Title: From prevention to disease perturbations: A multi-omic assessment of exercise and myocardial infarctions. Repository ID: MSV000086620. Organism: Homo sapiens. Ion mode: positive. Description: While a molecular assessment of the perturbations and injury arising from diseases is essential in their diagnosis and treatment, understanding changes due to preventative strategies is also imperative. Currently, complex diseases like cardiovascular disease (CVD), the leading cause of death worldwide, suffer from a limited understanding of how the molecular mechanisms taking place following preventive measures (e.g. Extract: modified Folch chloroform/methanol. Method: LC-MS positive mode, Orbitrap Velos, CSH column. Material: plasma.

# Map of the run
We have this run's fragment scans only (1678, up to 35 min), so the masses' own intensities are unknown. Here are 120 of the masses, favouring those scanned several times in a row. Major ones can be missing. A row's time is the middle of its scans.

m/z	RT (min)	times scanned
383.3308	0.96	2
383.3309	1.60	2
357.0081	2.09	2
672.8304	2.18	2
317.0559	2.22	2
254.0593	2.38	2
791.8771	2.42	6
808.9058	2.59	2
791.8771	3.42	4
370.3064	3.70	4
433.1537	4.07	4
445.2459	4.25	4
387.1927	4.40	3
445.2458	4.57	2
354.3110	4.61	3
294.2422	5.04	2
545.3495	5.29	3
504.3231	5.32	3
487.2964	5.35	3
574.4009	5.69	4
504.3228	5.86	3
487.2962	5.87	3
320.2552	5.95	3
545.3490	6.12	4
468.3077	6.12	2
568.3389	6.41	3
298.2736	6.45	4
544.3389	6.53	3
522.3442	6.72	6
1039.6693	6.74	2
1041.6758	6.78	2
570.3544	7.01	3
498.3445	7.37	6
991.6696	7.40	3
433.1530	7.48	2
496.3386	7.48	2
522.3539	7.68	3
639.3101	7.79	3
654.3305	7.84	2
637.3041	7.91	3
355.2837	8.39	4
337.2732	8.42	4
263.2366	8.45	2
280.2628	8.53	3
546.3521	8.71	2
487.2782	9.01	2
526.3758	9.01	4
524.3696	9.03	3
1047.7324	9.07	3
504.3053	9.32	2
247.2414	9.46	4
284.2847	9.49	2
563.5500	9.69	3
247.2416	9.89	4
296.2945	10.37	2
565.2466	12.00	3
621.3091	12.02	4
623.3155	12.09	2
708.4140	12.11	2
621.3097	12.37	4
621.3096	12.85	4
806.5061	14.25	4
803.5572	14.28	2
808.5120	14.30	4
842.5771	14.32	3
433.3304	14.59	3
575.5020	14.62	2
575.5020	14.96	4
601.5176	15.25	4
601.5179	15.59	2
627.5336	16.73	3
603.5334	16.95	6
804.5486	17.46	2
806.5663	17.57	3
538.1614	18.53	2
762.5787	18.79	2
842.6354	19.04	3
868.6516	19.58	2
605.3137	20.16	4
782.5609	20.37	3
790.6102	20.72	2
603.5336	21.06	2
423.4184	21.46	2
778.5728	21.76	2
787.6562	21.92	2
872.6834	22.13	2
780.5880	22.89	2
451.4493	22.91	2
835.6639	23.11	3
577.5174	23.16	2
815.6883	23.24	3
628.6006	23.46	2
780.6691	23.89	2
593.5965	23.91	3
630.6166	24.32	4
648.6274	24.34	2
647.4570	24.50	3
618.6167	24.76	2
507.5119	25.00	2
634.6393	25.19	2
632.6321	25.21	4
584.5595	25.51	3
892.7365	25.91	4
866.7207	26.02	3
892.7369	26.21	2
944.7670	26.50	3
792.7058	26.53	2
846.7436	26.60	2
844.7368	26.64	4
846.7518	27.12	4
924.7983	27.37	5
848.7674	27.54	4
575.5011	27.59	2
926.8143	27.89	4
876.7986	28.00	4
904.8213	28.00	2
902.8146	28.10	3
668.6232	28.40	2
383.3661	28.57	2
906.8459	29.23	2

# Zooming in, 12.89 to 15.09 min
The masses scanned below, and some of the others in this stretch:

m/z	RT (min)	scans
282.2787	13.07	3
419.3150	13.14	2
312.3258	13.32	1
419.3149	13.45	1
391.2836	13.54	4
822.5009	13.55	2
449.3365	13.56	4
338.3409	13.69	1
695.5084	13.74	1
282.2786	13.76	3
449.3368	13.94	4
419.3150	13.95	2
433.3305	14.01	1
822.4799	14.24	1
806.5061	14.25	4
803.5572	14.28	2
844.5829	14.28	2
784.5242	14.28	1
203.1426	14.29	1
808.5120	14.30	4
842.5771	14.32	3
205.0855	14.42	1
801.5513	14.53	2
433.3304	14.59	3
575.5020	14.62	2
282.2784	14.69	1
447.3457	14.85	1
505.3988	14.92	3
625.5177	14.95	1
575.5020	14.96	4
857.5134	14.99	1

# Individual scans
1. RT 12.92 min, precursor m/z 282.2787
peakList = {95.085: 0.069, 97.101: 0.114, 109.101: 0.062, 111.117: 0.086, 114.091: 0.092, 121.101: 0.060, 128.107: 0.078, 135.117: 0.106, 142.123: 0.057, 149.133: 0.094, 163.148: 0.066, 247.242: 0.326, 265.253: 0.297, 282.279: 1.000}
[M+H]+ of FA 18:1 amide, C18H35NO; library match, given at the level the spectrum supports. The chain is known only by its carbons and double bonds.
Peak formulas, by exact mass: 282.279 C18H36NO+ (precursor); 265.253 C18H33O+ (NH3 lost); 247.242 C18H31+ (H2O + NH3 lost); 149.133 C11H17+; 142.123 C8H16NO+ (C10H20 lost); 135.117 C10H15+; 128.107 C7H14NO+ (C11H22 lost); 121.101 C9H13+; 114.091 C6H12NO+ (C12H24 lost); 111.117 C8H15+ (C10H21NO lost); 109.101 C8H13+ (C10H23NO lost); 97.101 C7H13+ (C11H23NO lost); 95.085 C7H11+ (C11H25NO lost)

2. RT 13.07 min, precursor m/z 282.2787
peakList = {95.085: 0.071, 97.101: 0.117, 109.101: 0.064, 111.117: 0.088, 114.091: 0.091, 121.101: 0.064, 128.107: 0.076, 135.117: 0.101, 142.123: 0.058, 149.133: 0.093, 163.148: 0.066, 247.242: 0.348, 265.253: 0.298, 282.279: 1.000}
Lipid FA 18:1 amide (C18H35NO, [M+H]+), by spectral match. Double-bond position and branching are not determined.
Peak formulas, by exact mass: 282.279 C18H36NO+ (precursor); 265.253 C18H33O+ (NH3 lost); 247.242 C18H31+ (H2O + NH3 lost); 149.133 C11H17+; 142.123 C8H16NO+ (C10H20 lost); 135.117 C10H15+; 128.107 C7H14NO+ (C11H22 lost); 121.101 C9H13+; 114.091 C6H12NO+ (C12H24 lost); 111.117 C8H15+ (C10H21NO lost); 109.101 C8H13+ (C10H23NO lost); 97.101 C7H13+ (C11H23NO lost); 95.085 C7H11+ (C11H25NO lost)

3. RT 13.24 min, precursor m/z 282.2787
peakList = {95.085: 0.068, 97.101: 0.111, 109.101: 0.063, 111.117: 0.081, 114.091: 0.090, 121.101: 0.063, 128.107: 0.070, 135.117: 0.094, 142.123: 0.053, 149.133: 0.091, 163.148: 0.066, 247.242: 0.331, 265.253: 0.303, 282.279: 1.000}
FA 18:1 amide, C18H35NO, [M+H]+ (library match). The chain is known only by its carbons and double bonds.
Peak formulas, by exact mass: 282.279 C18H36NO+ (precursor); 265.253 C18H33O+ (NH3 lost); 247.242 C18H31+ (H2O + NH3 lost); 149.133 C11H17+; 142.123 C8H16NO+ (C10H20 lost); 135.117 C10H15+; 128.107 C7H14NO+ (C11H22 lost); 121.101 C9H13+; 114.091 C6H12NO+ (C12H24 lost); 111.117 C8H15+ (C10H21NO lost); 109.101 C8H13+ (C10H23NO lost); 97.101 C7H13+ (C11H23NO lost); 95.085 C7H11+ (C11H25NO lost)

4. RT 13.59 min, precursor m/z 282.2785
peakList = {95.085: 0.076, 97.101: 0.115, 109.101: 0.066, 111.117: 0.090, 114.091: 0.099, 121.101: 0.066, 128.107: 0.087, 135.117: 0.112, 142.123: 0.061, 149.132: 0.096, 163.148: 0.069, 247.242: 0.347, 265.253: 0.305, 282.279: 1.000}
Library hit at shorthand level: FA 18:1 amide | C18H35NO | [M+H]+. Double-bond position and branching are not determined.
Peak formulas, by exact mass: 282.279 C18H36NO+ (precursor); 265.253 C18H33O+ (NH3 lost); 247.242 C18H31+ (H2O + NH3 lost); 149.132 C11H17+; 142.123 C8H16NO+ (C10H20 lost); 135.117 C10H15+; 128.107 C7H14NO+ (C11H22 lost); 121.101 C9H13+; 114.091 C6H12NO+ (C12H24 lost); 111.117 C8H15+ (C10H21NO lost); 109.101 C8H13+ (C10H23NO lost); 97.101 C7H13+ (C11H23NO lost); 95.085 C7H11+ (C11H25NO lost)

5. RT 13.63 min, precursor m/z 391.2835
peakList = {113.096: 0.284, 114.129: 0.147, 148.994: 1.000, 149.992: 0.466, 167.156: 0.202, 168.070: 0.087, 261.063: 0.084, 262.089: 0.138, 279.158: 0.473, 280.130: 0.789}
Tentative composition C24H39O4+. Much of the strong signal is not assigned to this ion.

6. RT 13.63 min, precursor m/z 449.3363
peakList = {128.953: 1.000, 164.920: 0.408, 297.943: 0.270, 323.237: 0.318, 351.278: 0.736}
Tentative composition C26H45N2O4+. This scan alone may not settle the call.

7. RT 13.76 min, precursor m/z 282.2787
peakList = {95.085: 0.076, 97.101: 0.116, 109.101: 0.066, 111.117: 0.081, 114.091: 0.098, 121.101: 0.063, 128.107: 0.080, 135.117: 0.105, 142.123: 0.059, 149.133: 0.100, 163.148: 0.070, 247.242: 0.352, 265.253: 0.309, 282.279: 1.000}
FA 18:1 amide, C18H35NO, [M+H]+ (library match). Double-bond position and branching are not determined.
Peak formulas, by exact mass: 282.279 C18H36NO+ (precursor); 265.253 C18H33O+ (NH3 lost); 247.242 C18H31+ (H2O + NH3 lost); 149.133 C11H17+; 142.123 C8H16NO+ (C10H20 lost); 135.117 C10H15+; 128.107 C7H14NO+ (C11H22 lost); 121.101 C9H13+; 114.091 C6H12NO+ (C12H24 lost); 111.117 C8H15+ (C10H21NO lost); 109.101 C8H13+ (C10H23NO lost); 97.101 C7H13+ (C11H23NO lost); 95.085 C7H11+ (C11H25NO lost)

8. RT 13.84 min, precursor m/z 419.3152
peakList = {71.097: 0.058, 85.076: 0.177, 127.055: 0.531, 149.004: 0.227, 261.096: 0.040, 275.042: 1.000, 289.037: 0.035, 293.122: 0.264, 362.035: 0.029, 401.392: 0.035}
Composition C26H43O4+; not identified further. This scan alone may not settle the call. Much of the strong signal is not assigned to this ion.

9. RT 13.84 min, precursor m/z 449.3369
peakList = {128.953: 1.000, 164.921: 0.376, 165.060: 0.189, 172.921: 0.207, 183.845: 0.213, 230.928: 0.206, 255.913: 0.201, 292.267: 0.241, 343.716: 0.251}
Tentative composition C26H45N2O4+. This scan alone may not settle the call.

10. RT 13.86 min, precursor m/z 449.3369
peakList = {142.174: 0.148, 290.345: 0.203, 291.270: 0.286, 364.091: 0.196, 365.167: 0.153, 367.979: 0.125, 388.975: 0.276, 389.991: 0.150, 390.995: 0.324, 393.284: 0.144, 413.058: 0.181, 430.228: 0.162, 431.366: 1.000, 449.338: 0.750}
Tentative composition C26H45N2O4+. This scan alone may not settle the call. Much of the strong signal is not assigned to this ion.

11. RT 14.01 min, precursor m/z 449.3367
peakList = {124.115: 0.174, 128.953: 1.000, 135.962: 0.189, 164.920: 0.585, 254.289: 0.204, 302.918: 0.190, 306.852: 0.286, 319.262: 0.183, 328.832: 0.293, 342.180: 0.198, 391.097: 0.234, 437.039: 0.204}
Tentative composition C26H45N2O4+. This scan alone may not settle the call.

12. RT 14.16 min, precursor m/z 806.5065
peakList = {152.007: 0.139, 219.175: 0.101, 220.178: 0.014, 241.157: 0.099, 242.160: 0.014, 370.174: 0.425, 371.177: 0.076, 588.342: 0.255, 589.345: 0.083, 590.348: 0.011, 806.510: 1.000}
[M+Na]+ of C48H69N3O6; a weak lead is CC(C)Cc1cc(Cn2c(=O)n(Cc3cc(CC(C)C)c(O)c(C(C)(C)C)c3)c(=O)n(Cc3cc(CC(C)C)c(O)c(C(C)(C)C)c3)c2=O)cc(C(C)(C)C)c1O or something close to it. Class: Benzene and substituted derivatives.
Peak formulas, by exact mass: 806.510 C48H69N3NaO6+ (precursor); 370.174 C18H25N3NaO4+; 241.157 C15H22NaO+; 219.175 C15H23O+; 152.007 C3H3N3NaO3+

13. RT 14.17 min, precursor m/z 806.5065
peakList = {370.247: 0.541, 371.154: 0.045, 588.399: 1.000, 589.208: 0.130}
C48H69N3NaO6+; most likely C48H69N3O6 as [M+Na]+. No structure assigned. Class: Benzene and substituted derivatives. This scan alone may not settle the call.
Peak formulas, by exact mass: 371.154 C27H19N2+; 370.247 C20H33N3NaO2+

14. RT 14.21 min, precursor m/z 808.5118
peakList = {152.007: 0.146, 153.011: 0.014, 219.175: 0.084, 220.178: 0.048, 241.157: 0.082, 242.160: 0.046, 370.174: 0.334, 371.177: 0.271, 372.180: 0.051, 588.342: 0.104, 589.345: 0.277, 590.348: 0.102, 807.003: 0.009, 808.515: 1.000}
Tentative composition C48H69N3NaO6+. What was isolated is the M+2 isotope of that ion.

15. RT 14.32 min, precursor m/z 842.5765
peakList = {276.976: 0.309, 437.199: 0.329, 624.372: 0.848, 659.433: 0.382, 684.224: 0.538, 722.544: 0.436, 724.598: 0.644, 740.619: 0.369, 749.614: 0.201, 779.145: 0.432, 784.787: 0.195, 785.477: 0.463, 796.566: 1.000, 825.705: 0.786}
Tentative composition C50H76N5O6+. Another ion of the same compound would help confirm this.

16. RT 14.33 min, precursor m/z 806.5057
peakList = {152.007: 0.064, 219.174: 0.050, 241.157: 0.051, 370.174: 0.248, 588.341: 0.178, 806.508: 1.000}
[M+Na]+ of C48H69N3O6; a weak lead is CC(C)Cc1cc(Cn2c(=O)n(Cc3cc(CC(C)C)c(O)c(C(C)(C)C)c3)c(=O)n(Cc3cc(CC(C)C)c(O)c(C(C)(C)C)c3)c2=O)cc(C(C)(C)C)c1O or something close to it. Class: Benzene and substituted derivatives.
Peak formulas, by exact mass: 806.508 C48H69N3NaO6+ (precursor); 370.174 C18H25N3NaO4+; 241.157 C15H22NaO+; 219.174 C15H23O+; 152.007 C3H3N3NaO3+

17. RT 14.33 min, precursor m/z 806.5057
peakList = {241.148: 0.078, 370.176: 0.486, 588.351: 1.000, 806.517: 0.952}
C48H69N3NaO6+; most likely C48H69N3O6 as [M+Na]+. No structure assigned. This scan alone may not settle the call.
Peak formulas, by exact mass: 806.517 C48H69N3NaO6+ (precursor); 588.351 C34H49N2NaO5+•

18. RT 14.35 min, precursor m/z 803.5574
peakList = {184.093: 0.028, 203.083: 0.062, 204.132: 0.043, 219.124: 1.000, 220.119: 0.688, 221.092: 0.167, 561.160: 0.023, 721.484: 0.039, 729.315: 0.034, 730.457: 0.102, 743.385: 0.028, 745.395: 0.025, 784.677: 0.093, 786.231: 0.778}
Tentative composition C48H73N4O6+. What was isolated is the M+2 isotope of that ion.

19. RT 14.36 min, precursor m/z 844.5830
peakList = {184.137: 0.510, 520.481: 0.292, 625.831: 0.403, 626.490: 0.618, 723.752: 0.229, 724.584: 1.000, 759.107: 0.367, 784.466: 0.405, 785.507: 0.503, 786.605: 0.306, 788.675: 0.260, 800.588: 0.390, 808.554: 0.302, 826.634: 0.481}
Tentative composition C49H83NO8P+. This scan alone may not settle the call.

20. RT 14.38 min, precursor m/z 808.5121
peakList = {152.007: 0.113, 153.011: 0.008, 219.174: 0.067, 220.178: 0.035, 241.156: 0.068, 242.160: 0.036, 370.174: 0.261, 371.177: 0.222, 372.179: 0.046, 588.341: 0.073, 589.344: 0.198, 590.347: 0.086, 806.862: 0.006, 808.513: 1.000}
Tentative composition C48H69N3NaO6+. What was isolated is the M+2 isotope of that ion.

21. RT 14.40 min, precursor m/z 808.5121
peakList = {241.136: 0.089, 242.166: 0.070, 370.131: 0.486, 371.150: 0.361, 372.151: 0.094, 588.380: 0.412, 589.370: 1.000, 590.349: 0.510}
Tentative composition C48H69N3NaO6+. What was isolated is the M+2 isotope of that ion.

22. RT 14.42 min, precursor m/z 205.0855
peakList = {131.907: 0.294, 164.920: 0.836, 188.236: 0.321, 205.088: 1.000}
Tentative composition C12H13O3+.

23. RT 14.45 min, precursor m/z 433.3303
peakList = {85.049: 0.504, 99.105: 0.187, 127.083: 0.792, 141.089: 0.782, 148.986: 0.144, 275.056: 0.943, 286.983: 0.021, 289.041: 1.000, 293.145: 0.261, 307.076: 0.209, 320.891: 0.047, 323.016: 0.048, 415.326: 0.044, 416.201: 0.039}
Tentative composition C27H45O4+. This scan alone may not settle the call. Much of the strong signal is not assigned to this ion.

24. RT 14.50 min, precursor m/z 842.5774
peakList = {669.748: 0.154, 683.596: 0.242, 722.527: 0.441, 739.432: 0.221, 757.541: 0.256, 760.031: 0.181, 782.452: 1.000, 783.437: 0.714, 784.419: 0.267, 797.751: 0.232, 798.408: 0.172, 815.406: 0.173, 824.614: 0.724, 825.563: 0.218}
Tentative composition C50H76N5O6+. Another ion of the same compound would help confirm this.

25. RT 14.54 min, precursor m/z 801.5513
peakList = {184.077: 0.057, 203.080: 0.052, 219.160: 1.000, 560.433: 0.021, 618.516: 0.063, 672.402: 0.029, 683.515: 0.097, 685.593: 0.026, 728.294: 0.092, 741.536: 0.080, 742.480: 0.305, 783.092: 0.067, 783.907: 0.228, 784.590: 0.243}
[M+NH4]+ of C48H69N3O6; a weak lead is Irganox 3114, CC(C)(C)c1cc(Cn2c(=O)n(Cc3cc(C(C)(C)C)c(O)c(C(C)(C)C)c3)c(=O)n(Cc3cc(C(C)(C)C)c(O)c(C(C)(C)C)c3)c2=O)cc(C(C)(C)C)c1O or something close to it. This scan alone may not settle the call.
Structure candidates for C48H69N3O6 [M+NH4]+, most likely first: Irganox 3114, CC(C)(C)c1cc(Cn2c(=O)n(Cc3cc(C(C)(C)C)c(O)c(C(C)(C)C)c3)c(=O)n(Cc3cc(C(C)(C)C)c(O)c(C(C)(C)C)c3)c2=O)cc(C(C)(C)C)c1O, p=28%; something else, p=72%
Peak formulas, by exact mass: 742.480 C45H64N3O6+ (C3H9N lost); 683.515 C45H67N2O3+ (C3H6N2O3 lost)

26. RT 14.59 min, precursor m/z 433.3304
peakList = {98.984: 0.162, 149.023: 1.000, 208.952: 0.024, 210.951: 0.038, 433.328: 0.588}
Formula candidates: C27H45O4+ 0.44.

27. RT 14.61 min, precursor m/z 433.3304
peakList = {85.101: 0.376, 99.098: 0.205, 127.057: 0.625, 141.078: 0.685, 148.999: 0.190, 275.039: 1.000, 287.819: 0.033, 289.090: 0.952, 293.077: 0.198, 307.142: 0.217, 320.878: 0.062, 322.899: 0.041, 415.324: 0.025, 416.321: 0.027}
Tentative composition C27H45O4+. This scan alone may not settle the call. Much of the strong signal is not assigned to this ion.

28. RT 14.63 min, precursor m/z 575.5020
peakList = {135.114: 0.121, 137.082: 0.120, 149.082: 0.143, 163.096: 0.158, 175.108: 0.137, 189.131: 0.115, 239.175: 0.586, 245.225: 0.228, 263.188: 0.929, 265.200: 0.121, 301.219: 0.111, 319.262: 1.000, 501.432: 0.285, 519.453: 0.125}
Tentative composition C37H67O4+.

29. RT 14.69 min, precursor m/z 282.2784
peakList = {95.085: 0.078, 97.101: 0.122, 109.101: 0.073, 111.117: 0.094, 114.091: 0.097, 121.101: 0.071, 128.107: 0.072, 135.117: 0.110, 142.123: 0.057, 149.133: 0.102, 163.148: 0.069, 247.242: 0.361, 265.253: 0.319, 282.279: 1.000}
A weak lead: FA 18:1 amide, C18H35NO, [M+H]+.
Peak formulas, by exact mass: 282.279 C18H36NO+ (precursor); 265.253 C18H33O+ (NH3 lost); 247.242 C18H31+ (H2O + NH3 lost); 149.133 C11H17+; 142.123 C8H16NO+ (C10H20 lost); 135.117 C10H15+; 128.107 C7H14NO+ (C11H22 lost); 121.101 C9H13+; 114.091 C6H12NO+ (C12H24 lost); 111.117 C8H15+ (C10H21NO lost); 109.101 C8H13+ (C10H23NO lost); 97.101 C7H13+ (C11H23NO lost); 95.085 C7H11+ (C11H25NO lost)

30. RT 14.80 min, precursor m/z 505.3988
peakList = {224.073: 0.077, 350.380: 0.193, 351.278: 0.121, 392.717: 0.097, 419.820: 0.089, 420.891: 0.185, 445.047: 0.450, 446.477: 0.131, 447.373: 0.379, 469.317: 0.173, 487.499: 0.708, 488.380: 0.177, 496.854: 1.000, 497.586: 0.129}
Tentative composition C30H53N2O4+. This scan alone may not settle the call.

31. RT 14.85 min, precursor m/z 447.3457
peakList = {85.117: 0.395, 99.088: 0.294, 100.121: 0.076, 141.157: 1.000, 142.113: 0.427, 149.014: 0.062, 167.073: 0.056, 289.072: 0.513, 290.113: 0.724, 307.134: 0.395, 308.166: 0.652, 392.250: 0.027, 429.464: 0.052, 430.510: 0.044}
Tentative composition C28H47O4+. This scan alone may not settle the call. Much of the strong signal is not assigned to this ion.

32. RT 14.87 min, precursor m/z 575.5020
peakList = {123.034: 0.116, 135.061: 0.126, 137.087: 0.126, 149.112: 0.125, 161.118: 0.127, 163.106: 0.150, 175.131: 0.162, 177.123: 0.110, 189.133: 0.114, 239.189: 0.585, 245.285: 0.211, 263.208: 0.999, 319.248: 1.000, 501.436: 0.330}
Composition C37H67O4+; not identified further. This scan alone may not settle the call.

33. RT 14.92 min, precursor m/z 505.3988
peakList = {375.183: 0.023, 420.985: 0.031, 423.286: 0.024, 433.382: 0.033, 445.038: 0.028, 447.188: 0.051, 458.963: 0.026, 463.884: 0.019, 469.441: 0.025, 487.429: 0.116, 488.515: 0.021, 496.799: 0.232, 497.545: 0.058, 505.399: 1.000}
Tentative composition C30H53N2O4+. This scan alone may not settle the call.

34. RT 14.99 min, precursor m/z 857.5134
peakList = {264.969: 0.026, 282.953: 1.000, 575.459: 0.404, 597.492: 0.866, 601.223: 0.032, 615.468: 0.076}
Tentative composition C43H79NaO13P+. This scan alone may not settle the call.

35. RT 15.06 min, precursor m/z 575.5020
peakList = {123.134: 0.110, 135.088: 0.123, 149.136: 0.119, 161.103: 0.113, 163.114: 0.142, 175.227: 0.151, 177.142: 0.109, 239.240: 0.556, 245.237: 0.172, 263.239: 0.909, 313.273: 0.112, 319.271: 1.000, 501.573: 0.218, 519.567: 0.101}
Tentative composition C37H67O4+.

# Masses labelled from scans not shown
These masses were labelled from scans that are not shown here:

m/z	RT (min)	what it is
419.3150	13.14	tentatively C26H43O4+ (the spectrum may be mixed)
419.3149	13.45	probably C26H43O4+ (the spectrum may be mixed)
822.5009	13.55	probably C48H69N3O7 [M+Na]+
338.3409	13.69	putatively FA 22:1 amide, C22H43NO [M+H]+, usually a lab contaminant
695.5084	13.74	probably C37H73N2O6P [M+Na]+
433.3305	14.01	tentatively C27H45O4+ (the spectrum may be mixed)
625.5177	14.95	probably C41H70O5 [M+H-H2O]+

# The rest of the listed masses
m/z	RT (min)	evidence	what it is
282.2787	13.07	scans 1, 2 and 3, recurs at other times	putatively FA 18:1 amide, C18H35NO [M+H]+, usually a lab contaminant (perhaps background, or a peak's tail)
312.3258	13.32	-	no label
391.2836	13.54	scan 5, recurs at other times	tentatively C24H39O4+ (the spectrum may be mixed) (perhaps background, or a peak's tail)
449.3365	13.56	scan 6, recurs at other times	tentatively C26H45N2O4+ (perhaps background, or a peak's tail)
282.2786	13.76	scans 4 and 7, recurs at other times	putatively FA 18:1 amide, C18H35NO [M+H]+, usually a lab contaminant (perhaps background, or a peak's tail)
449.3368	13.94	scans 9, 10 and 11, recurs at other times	tentatively C26H45N2O4+ (perhaps background, or a peak's tail)
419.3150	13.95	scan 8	probably C26H43O4+ (the spectrum may be mixed)
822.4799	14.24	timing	probably [M+K]+ of the molecule that gives 806.5061 (C48H69N3O6), usually a lab contaminant
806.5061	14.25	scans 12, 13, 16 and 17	tentatively CC(C)Cc1cc(Cn2c(=O)n(Cc3cc(CC(C)C)c(O)c(C(C)(C)C)c3)c(=O)n(Cc3cc(CC(C)C)c(O)c(C(C)(C)C)c3)c2=O)cc(C(C)(C)C)c1O or an isomer, C48H69N3O6 [M+Na]+, usually a lab contaminant
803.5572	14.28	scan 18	perhaps an isotope peak of C48H73N4O6+
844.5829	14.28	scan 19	tentatively C49H83NO8P+
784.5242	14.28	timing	probably [M+H]+ of the molecule that gives 806.5061 (C48H69N3O6), usually a lab contaminant
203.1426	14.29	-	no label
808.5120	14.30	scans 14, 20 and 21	perhaps an isotope peak of C48H69N3NaO6+
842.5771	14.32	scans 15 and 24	tentatively C50H76N5O6+
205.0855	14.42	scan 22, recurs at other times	tentatively C12H13O3+ (perhaps background, or a peak's tail)
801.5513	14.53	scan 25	tentatively Irganox 3114 or an isomer, C48H69N3O6 [M+NH4]+, usually a lab contaminant
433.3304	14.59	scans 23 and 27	tentatively C27H45O4+ (the spectrum may be mixed)
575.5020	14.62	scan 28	tentatively C37H67O4+
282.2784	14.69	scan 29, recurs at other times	tentatively FA 18:1 amide, C18H35NO [M+H]+, usually a lab contaminant (perhaps background, or a peak's tail)
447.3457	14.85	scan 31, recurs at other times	tentatively C28H47O4+ (the spectrum may be mixed) (perhaps background, or a peak's tail)
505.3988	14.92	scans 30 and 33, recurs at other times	tentatively C30H53N2O4+ (perhaps background, or a peak's tail)
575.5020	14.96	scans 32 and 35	probably C37H67O4+
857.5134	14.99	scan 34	tentatively C43H79NaO13P+

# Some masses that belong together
- At 14.25 min, 3 masses probably come from one molecule, tentatively CC(C)Cc1cc(Cn2c(=O)n(Cc3cc(CC(C)C)c(O)c(C(C)(C)C)c3)c(=O)n(Cc3cc(CC(C)C)c(O)c(C(C)(C)C)c3)c2=O)cc(C(C)(C)C)c1O or an isomer (C48H69N3O6), usually a lab contaminant: 806.5061 [M+Na]+, 784.5242 [M+H]+ and 822.4799 [M+K]+.